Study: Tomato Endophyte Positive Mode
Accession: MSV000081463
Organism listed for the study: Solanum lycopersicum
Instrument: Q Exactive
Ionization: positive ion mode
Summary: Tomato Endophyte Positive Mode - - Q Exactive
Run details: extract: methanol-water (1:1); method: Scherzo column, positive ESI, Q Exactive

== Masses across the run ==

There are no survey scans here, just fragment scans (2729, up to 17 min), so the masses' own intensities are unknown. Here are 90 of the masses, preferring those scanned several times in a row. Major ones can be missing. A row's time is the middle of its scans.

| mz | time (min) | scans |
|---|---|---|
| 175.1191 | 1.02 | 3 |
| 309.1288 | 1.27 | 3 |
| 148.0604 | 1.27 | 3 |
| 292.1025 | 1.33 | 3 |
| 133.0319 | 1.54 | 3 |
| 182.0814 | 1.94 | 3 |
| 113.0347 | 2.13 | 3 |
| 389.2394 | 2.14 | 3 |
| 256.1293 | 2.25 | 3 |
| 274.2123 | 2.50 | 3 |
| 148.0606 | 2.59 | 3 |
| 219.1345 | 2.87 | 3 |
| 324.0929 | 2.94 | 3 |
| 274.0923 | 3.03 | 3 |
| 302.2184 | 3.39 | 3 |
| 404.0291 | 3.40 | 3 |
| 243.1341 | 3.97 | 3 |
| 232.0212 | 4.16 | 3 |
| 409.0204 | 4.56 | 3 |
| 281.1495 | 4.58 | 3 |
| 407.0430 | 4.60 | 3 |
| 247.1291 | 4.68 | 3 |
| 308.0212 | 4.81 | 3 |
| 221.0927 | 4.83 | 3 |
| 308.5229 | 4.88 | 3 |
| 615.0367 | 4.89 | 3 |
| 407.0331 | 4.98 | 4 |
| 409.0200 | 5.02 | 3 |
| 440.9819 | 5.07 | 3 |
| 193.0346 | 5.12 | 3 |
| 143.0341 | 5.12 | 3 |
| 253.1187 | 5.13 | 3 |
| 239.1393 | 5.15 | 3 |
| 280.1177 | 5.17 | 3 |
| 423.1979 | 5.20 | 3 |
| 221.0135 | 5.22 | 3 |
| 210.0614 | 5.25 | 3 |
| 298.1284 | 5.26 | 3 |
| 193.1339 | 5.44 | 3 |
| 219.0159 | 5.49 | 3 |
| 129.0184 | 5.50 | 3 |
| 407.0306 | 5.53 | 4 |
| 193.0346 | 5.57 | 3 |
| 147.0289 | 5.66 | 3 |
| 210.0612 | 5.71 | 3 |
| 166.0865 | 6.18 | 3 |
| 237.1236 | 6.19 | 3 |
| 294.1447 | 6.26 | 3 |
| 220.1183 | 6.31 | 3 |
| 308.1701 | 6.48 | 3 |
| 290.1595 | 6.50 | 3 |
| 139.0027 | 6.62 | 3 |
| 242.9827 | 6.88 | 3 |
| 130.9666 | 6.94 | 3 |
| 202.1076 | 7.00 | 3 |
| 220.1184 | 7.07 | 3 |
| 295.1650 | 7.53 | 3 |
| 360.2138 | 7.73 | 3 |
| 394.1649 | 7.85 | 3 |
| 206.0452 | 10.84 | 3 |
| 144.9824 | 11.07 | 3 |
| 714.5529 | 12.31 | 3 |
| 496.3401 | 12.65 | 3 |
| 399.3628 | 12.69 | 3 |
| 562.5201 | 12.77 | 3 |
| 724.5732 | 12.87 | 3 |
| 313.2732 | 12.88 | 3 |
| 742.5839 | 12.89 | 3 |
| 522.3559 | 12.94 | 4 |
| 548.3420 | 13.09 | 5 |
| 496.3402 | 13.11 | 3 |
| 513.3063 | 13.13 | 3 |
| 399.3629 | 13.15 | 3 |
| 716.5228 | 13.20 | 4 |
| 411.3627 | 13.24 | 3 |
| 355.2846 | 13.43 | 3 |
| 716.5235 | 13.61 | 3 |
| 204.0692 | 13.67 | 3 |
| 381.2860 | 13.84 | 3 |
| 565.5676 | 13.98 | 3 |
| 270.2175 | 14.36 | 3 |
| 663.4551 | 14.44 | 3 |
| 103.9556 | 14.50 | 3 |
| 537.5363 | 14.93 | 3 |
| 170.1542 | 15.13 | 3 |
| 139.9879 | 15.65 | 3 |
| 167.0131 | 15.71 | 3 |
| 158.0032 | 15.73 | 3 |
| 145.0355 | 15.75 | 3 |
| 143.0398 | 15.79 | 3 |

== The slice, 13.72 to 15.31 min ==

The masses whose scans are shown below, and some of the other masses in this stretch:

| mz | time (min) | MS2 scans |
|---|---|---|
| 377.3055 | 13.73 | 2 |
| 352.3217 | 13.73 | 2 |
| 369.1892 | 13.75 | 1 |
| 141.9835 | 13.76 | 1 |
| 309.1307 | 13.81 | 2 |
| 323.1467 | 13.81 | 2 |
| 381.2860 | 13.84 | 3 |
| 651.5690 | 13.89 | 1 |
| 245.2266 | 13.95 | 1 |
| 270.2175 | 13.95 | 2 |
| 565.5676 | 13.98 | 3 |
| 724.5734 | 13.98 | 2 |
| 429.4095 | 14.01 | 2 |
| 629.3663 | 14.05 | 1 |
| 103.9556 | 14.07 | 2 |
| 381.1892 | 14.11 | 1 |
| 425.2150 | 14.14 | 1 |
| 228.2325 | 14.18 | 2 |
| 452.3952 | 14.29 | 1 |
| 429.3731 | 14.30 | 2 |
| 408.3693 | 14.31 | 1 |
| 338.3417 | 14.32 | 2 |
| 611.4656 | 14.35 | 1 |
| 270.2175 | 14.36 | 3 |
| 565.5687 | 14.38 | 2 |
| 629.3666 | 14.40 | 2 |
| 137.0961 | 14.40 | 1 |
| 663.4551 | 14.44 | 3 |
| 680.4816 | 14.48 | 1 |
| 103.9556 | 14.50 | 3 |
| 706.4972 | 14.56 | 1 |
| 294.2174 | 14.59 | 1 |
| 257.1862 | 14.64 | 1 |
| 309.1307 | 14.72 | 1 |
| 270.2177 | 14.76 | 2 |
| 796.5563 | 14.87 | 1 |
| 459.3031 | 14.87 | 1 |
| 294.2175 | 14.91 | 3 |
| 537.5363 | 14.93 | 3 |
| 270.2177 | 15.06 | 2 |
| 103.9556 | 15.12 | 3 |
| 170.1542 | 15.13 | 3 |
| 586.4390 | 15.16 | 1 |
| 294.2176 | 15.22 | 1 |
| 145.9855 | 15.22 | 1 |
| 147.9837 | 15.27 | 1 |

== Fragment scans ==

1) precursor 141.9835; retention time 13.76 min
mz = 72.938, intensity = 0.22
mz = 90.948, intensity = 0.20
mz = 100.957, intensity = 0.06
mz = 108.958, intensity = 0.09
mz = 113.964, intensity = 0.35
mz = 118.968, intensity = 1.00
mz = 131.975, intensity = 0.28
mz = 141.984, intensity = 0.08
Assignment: Likely inorganic or metal-containing ion. (p = 0.80)

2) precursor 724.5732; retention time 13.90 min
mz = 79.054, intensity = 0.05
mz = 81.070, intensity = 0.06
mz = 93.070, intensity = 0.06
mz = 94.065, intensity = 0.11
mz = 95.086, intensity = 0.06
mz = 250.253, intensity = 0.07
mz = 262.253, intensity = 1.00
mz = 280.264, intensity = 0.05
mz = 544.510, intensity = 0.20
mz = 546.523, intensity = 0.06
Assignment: Likely the lipid HexCer 36:3;O2 (C42H77NO8, [M+H]+). (p = 0.73).
Peak formulas, by exact mass: 79.054 C6H7+; 81.070 C6H9+; 93.070 C7H9+; 94.065 C6H8N+; 95.086 C7H11+; 250.253 C17H32N+; 262.253 C18H32N+; 280.264 C18H34NO+; 544.510 C36H66NO2+; 546.523 C36H68NO2+

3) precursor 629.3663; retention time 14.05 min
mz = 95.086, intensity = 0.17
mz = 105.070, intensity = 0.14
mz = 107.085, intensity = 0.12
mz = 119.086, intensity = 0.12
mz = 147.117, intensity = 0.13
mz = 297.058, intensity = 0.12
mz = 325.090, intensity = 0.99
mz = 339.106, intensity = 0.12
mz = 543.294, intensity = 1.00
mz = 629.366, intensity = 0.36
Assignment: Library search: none. No formula scored well. Fragments with one fitting formula: 147.117 C11H15+, 119.086 C9H11+, 107.085 C8H11+, 105.070 C8H9+, 95.086 C7H11+.

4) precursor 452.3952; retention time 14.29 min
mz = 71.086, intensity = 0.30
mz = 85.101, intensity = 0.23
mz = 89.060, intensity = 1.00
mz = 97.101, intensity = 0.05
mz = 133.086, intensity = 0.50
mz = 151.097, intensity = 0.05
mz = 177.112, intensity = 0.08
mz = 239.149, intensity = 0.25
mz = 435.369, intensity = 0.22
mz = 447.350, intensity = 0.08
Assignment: Likely CCCCCCCCCCCCCCOCCOCCOCCOCCOCCO or a close isomer (C24H50O6, [M+NH4]+). (p = 0.72). Likely class: Organooxygen compounds.
Peak formulas, by exact mass: 71.086 C5H11+; 85.101 C6H13+; 97.101 C7H13+; 151.097 C6H15O4+; 239.149 C10H23O6+; 435.369 C24H51O6+ (loss of NH3)

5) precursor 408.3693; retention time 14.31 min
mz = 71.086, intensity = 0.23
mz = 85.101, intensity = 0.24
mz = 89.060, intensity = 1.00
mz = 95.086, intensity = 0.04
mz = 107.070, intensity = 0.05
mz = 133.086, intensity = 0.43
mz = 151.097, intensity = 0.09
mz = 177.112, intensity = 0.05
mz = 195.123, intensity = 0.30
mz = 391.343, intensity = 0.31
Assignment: Tentatively 2-[2-[2-(2-tetradecoxyethoxy)ethoxy]ethoxy]ethanol, CCCCCCCCCCCCCCOCCOCCOCCOCCO or a related isomer (C22H46O5, [M+NH4]+). (p = 0.68). Likely class: Organooxygen compounds.
Peak formulas, by exact mass: 71.086 C5H11+; 85.101 C6H13+; 107.070 C4H11O3+; 151.097 C6H15O4+; 195.123 C8H19O5+; 391.343 C22H47O5+ (loss of NH3)

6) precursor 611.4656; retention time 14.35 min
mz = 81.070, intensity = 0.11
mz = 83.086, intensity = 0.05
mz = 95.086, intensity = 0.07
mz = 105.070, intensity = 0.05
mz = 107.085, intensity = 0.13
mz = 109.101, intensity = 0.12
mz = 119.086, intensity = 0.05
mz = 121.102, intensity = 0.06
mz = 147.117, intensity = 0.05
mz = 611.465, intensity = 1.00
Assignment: Ion formula probably C39H63O5+. This scan alone may not settle the call. (p = 0.88).
Peak formulas, by exact mass: 81.070 C6H9+; 83.086 C6H11+; 95.086 C7H11+; 105.070 C8H9+; 107.085 C8H11+; 109.101 C8H13+; 119.086 C9H11+; 121.102 C9H13+; 147.117 C11H15+; 611.465 C39H63O5+ precursor

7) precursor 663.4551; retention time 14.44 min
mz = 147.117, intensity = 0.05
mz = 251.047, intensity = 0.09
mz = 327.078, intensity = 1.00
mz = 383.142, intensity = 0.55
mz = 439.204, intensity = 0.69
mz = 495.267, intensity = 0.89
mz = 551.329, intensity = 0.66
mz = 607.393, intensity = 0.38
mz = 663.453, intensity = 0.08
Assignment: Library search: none. Tentative formulas, best first: C42H64O4P+ 0.61. The first would be C42H63O4P as [M+H]+. Under C42H64O4P+: fragments: 607.393 C38H56O4P+, 551.329 C34H48O4P+, 495.267 C30H40O4P+, 439.204 C26H32O4P+, 383.142 C22H24O4P+, 327.078 C18H16O4P+, 251.047 C12H12O4P+, 147.117 C11H15+. Neutral losses: C4H8 to 607.393.

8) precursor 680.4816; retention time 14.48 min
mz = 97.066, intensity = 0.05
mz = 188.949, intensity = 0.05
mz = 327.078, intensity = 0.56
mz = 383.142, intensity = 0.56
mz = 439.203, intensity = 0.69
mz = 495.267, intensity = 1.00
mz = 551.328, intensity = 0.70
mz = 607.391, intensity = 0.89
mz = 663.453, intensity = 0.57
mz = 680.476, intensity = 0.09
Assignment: Likely Tris(2,4-di-tert-butylphenyl)phosphate, CC(C)(C)c1ccc(OP(=O)(Oc2ccc(C(C)(C)C)cc2C(C)(C)C)Oc2ccc(C(C)(C)C)cc2C(C)(C)C)c(C(C)(C)C)c1 (C42H63O4P, [M+NH4]+). (p = 0.83). Likely class: Organic phosphoric acids and derivatives.
Peak formulas, by exact mass: 97.066 C6H9O+; 327.078 C18H16O4P+; 383.142 C22H24O4P+; 439.203 C26H32O4P+; 495.267 C30H40O4P+; 551.328 C34H48O4P+; 607.391 C38H56O4P+ (loss of C4H11N); 663.453 C42H64O4P+ (loss of NH3); 680.476 C42H67NO4P+ precursor
Candidates for C42H63O4P [M+NH4]+, with the chance of each: Tris(2,4-di-tert-butylphenyl)phosphate, CC(C)(C)c1ccc(OP(=O)(Oc2ccc(C(C)(C)C)cc2C(C)(C)C)Oc2ccc(C(C)(C)C)cc2C(C)(C)C)c(C(C)(C)C)c1 (0.83); none of these (0.17)

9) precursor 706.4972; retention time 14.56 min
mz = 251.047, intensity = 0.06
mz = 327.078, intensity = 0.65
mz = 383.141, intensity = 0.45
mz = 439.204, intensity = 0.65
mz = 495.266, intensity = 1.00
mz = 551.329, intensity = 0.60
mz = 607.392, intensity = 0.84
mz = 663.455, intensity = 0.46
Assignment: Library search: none. Tentative formulas, best first: C44H69NO4P+ 0.09.

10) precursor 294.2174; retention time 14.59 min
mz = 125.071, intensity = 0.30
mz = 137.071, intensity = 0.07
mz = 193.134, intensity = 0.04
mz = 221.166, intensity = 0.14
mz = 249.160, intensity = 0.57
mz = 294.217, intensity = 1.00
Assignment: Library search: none. Tentative formulas, best first: C16H28N3O2+ 0.79. Under C16H28N3O2+: fragment formulas: 249.160 C14H21N2O2+, 221.166 C13H21N2O+, 193.134 C11H17N2O+, 137.071 C7H9N2O+, 125.071 C6H9N2O+. Neutral losses: C2H7N to 249.160.

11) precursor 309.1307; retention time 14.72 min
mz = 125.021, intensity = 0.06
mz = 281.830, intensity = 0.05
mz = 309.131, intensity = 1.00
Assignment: Ion formula probably C14H22NaO6+. This scan alone may not settle the call. (p = 0.70).
Peak formulas, by exact mass: 125.021 C4H6NaO3+; 309.131 C14H22NaO6+ precursor
Candidates for C14H22O6 [M+Na]+, with the chance of each: C=CCOC1OC(C)C2OC(C)(C)OC2C1OC(C)=O (0.07); C=CCOC1OC(C)C(OC(C)=O)C2OC(C)(C)OC12 (0.04); triethyl 1-methylbut-3-ene-1,1,3-tricarboxylate, C=C(CC(C)(C(=O)OCC)C(=O)OCC)C(=O)OCC (0.03); Pestalotiopyrolide A, CC1CCCC=CC(O)C(O)C(O)C(O)C=CC(=O)O1 (0.03); none of these (0.83)

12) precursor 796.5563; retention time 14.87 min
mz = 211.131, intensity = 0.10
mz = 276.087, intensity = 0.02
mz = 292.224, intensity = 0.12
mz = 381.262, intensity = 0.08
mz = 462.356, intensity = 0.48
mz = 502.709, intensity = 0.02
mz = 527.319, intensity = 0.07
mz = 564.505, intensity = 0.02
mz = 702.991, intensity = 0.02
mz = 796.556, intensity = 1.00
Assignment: Tentatively Rhizoleucinoside, CCCCCCCC(CC(=O)NC(CO)CC(C)C)OC(=O)CC(CCCCCCC)OC(=O)CC(CCCCCCC)OC1OC(C)C(O)C(O)C1O or a related isomer (C42H79NO11, [M+Na]+). (p = 0.67). Likely class: Fatty Acyls.
Peak formulas, by exact mass: 211.131 C10H20NaO3+; 276.087 C14H14NO5+; 292.224 C16H31NNaO2+; 381.262 C20H38NaO5+; 462.356 C26H49NNaO4+; 527.319 C26H48NaO9+; 796.556 C42H79NNaO11+ precursor

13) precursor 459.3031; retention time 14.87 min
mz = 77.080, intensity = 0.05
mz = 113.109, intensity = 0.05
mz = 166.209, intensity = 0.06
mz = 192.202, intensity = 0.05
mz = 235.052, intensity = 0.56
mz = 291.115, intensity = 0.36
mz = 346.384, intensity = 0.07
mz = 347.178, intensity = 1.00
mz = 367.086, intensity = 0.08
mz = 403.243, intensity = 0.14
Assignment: C28H44O3P+; most likely C28H43O3P as [M+H]+. No structure assigned. (p = 0.88). Likely class: Benzene and substituted derivatives.
Peak formulas, by exact mass: 235.052 C12H12O3P+; 291.115 C16H20O3P+; 347.178 C20H28O3P+
Candidates for C28H43O3P [M+H]+, with the chance of each: bis(2,4-ditert-butylphenyl) hydrogen phosphite, CC(C)(C)c1ccc(OP(O)Oc2ccc(C(C)(C)C)cc2C(C)(C)C)c(C(C)(C)C)c1 (0.49); bis(3,5-ditert-butylphenyl) hydrogen phosphite, CC(C)(C)c1cc(OP(O)Oc2cc(C(C)(C)C)cc(C(C)(C)C)c2)cc(C(C)(C)C)c1 (0.03); bis(3,4-ditert-butylphenyl) hydrogen phosphite, CC(C)(C)c1ccc(OP(O)Oc2ccc(C(C)(C)C)c(C(C)(C)C)c2)cc1C(C)(C)C (0.03); none of these (0.45)

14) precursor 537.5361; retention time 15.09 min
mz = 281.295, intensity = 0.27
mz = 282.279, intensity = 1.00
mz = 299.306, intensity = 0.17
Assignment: Likely N-[2-(hexadecanoylamino)ethyl]hexadecanamide, CCCCCCCCCCCCCCCC(=O)NCCNC(=O)CCCCCCCCCCCCCCC or a close isomer (C34H68N2O2, [M+H]+). (p = 0.73). Likely class: Fatty Acyls.
Peak formulas, by exact mass: 281.295 C18H37N2+; 282.279 C18H36NO+; 299.306 C18H39N2O+

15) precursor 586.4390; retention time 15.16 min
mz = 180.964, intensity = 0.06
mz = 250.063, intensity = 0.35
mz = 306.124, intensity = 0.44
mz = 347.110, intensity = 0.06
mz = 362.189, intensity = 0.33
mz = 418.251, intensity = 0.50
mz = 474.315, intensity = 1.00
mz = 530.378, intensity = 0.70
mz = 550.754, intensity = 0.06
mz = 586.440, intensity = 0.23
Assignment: C36H61NO3P+; most likely C36H60NO3P as [M+H]+. No structure assigned. (p = 0.80).
Peak formulas, by exact mass: 250.063 C12H13NO3P+; 362.189 C20H29NO3P+; 418.251 C24H37NO3P+; 474.315 C28H45NO3P+; 530.378 C32H53NO3P+ (loss of C4H8); 586.440 C36H61NO3P+ precursor
Candidates for C36H60NO3P [M+H]+, with the chance of each: CCCCN(CCCC)P(=O)(Oc1ccc(C(C)(C)C)cc1C(C)(C)C)Oc1ccc(C(C)(C)C)cc1C(C)(C)C (in silico) (0.11); CC(C)(C)c1cc(C(C)(C)C)c(OP(N)(=O)Oc2c(C(C)(C)C)cc(C(C)(C)C)cc2C(C)(C)C)c(C(C)(C)C)c1 (in silico) (0.03); none of these (0.86)

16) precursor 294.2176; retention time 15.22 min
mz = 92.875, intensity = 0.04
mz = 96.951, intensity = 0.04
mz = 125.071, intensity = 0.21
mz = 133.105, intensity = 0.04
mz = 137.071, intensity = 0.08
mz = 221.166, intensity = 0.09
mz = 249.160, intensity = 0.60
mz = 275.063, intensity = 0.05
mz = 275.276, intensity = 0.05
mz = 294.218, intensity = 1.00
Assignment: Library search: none. Tentative formulas, best first: C16H28N3O2+ 0.61. Under C16H28N3O2+: assigned ions: 249.160 C14H21N2O2+, 221.166 C13H21N2O+, 137.071 C7H9N2O+, 125.071 C6H9N2O+. Neutral losses: C2H7N to 249.160.

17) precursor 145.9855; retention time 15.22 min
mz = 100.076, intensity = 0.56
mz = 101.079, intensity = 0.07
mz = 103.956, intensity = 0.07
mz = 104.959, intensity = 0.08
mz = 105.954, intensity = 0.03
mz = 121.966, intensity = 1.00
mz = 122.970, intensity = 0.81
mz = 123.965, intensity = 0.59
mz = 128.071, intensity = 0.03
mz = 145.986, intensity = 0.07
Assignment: Likely inorganic or metal-containing ion. (p = 0.80)

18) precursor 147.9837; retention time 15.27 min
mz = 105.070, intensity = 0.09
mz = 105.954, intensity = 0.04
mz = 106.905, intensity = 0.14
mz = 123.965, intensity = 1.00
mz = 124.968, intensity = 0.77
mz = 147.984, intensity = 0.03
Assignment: Likely inorganic or metal-containing ion. (p = 0.80)

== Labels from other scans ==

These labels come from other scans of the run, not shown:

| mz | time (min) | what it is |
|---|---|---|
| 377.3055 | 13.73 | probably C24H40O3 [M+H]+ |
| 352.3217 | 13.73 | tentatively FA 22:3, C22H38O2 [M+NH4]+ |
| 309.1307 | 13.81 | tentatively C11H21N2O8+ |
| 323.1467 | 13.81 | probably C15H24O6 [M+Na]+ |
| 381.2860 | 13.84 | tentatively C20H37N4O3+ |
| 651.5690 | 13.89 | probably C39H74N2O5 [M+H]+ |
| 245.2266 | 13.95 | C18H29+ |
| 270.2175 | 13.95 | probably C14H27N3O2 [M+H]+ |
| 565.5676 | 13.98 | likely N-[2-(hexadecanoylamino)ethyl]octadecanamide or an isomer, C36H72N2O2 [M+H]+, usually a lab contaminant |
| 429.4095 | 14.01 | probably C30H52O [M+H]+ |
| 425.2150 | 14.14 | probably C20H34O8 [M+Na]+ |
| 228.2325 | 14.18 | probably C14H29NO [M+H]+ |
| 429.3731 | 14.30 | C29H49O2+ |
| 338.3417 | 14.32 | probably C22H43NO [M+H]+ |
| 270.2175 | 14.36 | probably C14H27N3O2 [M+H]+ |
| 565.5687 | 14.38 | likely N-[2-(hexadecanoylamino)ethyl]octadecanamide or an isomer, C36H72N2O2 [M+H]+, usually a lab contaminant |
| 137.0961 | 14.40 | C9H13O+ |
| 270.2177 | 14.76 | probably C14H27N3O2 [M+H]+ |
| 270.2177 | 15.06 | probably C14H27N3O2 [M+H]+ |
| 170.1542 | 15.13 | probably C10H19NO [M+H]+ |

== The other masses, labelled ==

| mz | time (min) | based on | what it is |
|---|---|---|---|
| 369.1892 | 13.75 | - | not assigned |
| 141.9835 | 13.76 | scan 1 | probably an inorganic or metal-containing ion |
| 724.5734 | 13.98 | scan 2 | likely HexCer 36:3;O2, C42H77NO8 [M+H]+ |
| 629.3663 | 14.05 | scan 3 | not assigned |
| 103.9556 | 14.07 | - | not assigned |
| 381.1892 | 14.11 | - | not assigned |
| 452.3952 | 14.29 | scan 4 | likely CCCCCCCCCCCCCCOCCOCCOCCOCCOCCO or an isomer, C24H50O6 [M+NH4]+, usually a lab contaminant |
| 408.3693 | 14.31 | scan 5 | tentatively 2-[2-[2-(2-tetradecoxyethoxy)ethoxy]ethoxy]ethanol or an isomer, C22H46O5 [M+NH4]+, usually a lab contaminant |
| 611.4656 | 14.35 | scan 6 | tentatively C39H63O5+ |
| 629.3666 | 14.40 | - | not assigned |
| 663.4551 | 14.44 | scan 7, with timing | probably [M+H]+ of the molecule that gives 680.4816 (likely Tris(2,4-di-tert-butylphenyl)phosphate), usually a lab contaminant |
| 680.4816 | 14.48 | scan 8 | likely Tris(2,4-di-tert-butylphenyl)phosphate, C42H63O4P [M+NH4]+, usually a lab contaminant |
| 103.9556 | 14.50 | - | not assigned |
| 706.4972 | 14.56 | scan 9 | not assigned |
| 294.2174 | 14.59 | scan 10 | not assigned |
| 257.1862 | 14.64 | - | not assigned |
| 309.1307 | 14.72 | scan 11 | tentatively C14H22NaO6+ |
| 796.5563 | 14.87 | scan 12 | tentatively Rhizoleucinoside or an isomer, C42H79NO11 [M+Na]+ |
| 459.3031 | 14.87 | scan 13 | probably C28H43O3P [M+H]+ |
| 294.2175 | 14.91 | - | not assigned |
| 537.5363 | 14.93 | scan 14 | likely N-[2-(hexadecanoylamino)ethyl]hexadecanamide or an isomer, C34H68N2O2 [M+H]+, usually a lab contaminant |
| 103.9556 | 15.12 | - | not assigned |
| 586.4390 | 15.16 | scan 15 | probably C36H60NO3P [M+H]+ |
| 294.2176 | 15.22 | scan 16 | not assigned |
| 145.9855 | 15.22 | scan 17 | probably an inorganic or metal-containing ion |
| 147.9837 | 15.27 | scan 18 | probably an inorganic or metal-containing ion |

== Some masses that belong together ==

- At 14.48 min, 2 masses probably come from one molecule, likely Tris(2,4-di-tert-butylphenyl)phosphate (C42H63O4P), usually a lab contaminant: 680.4816 [M+NH4]+ and 663.4551 [M+H]+.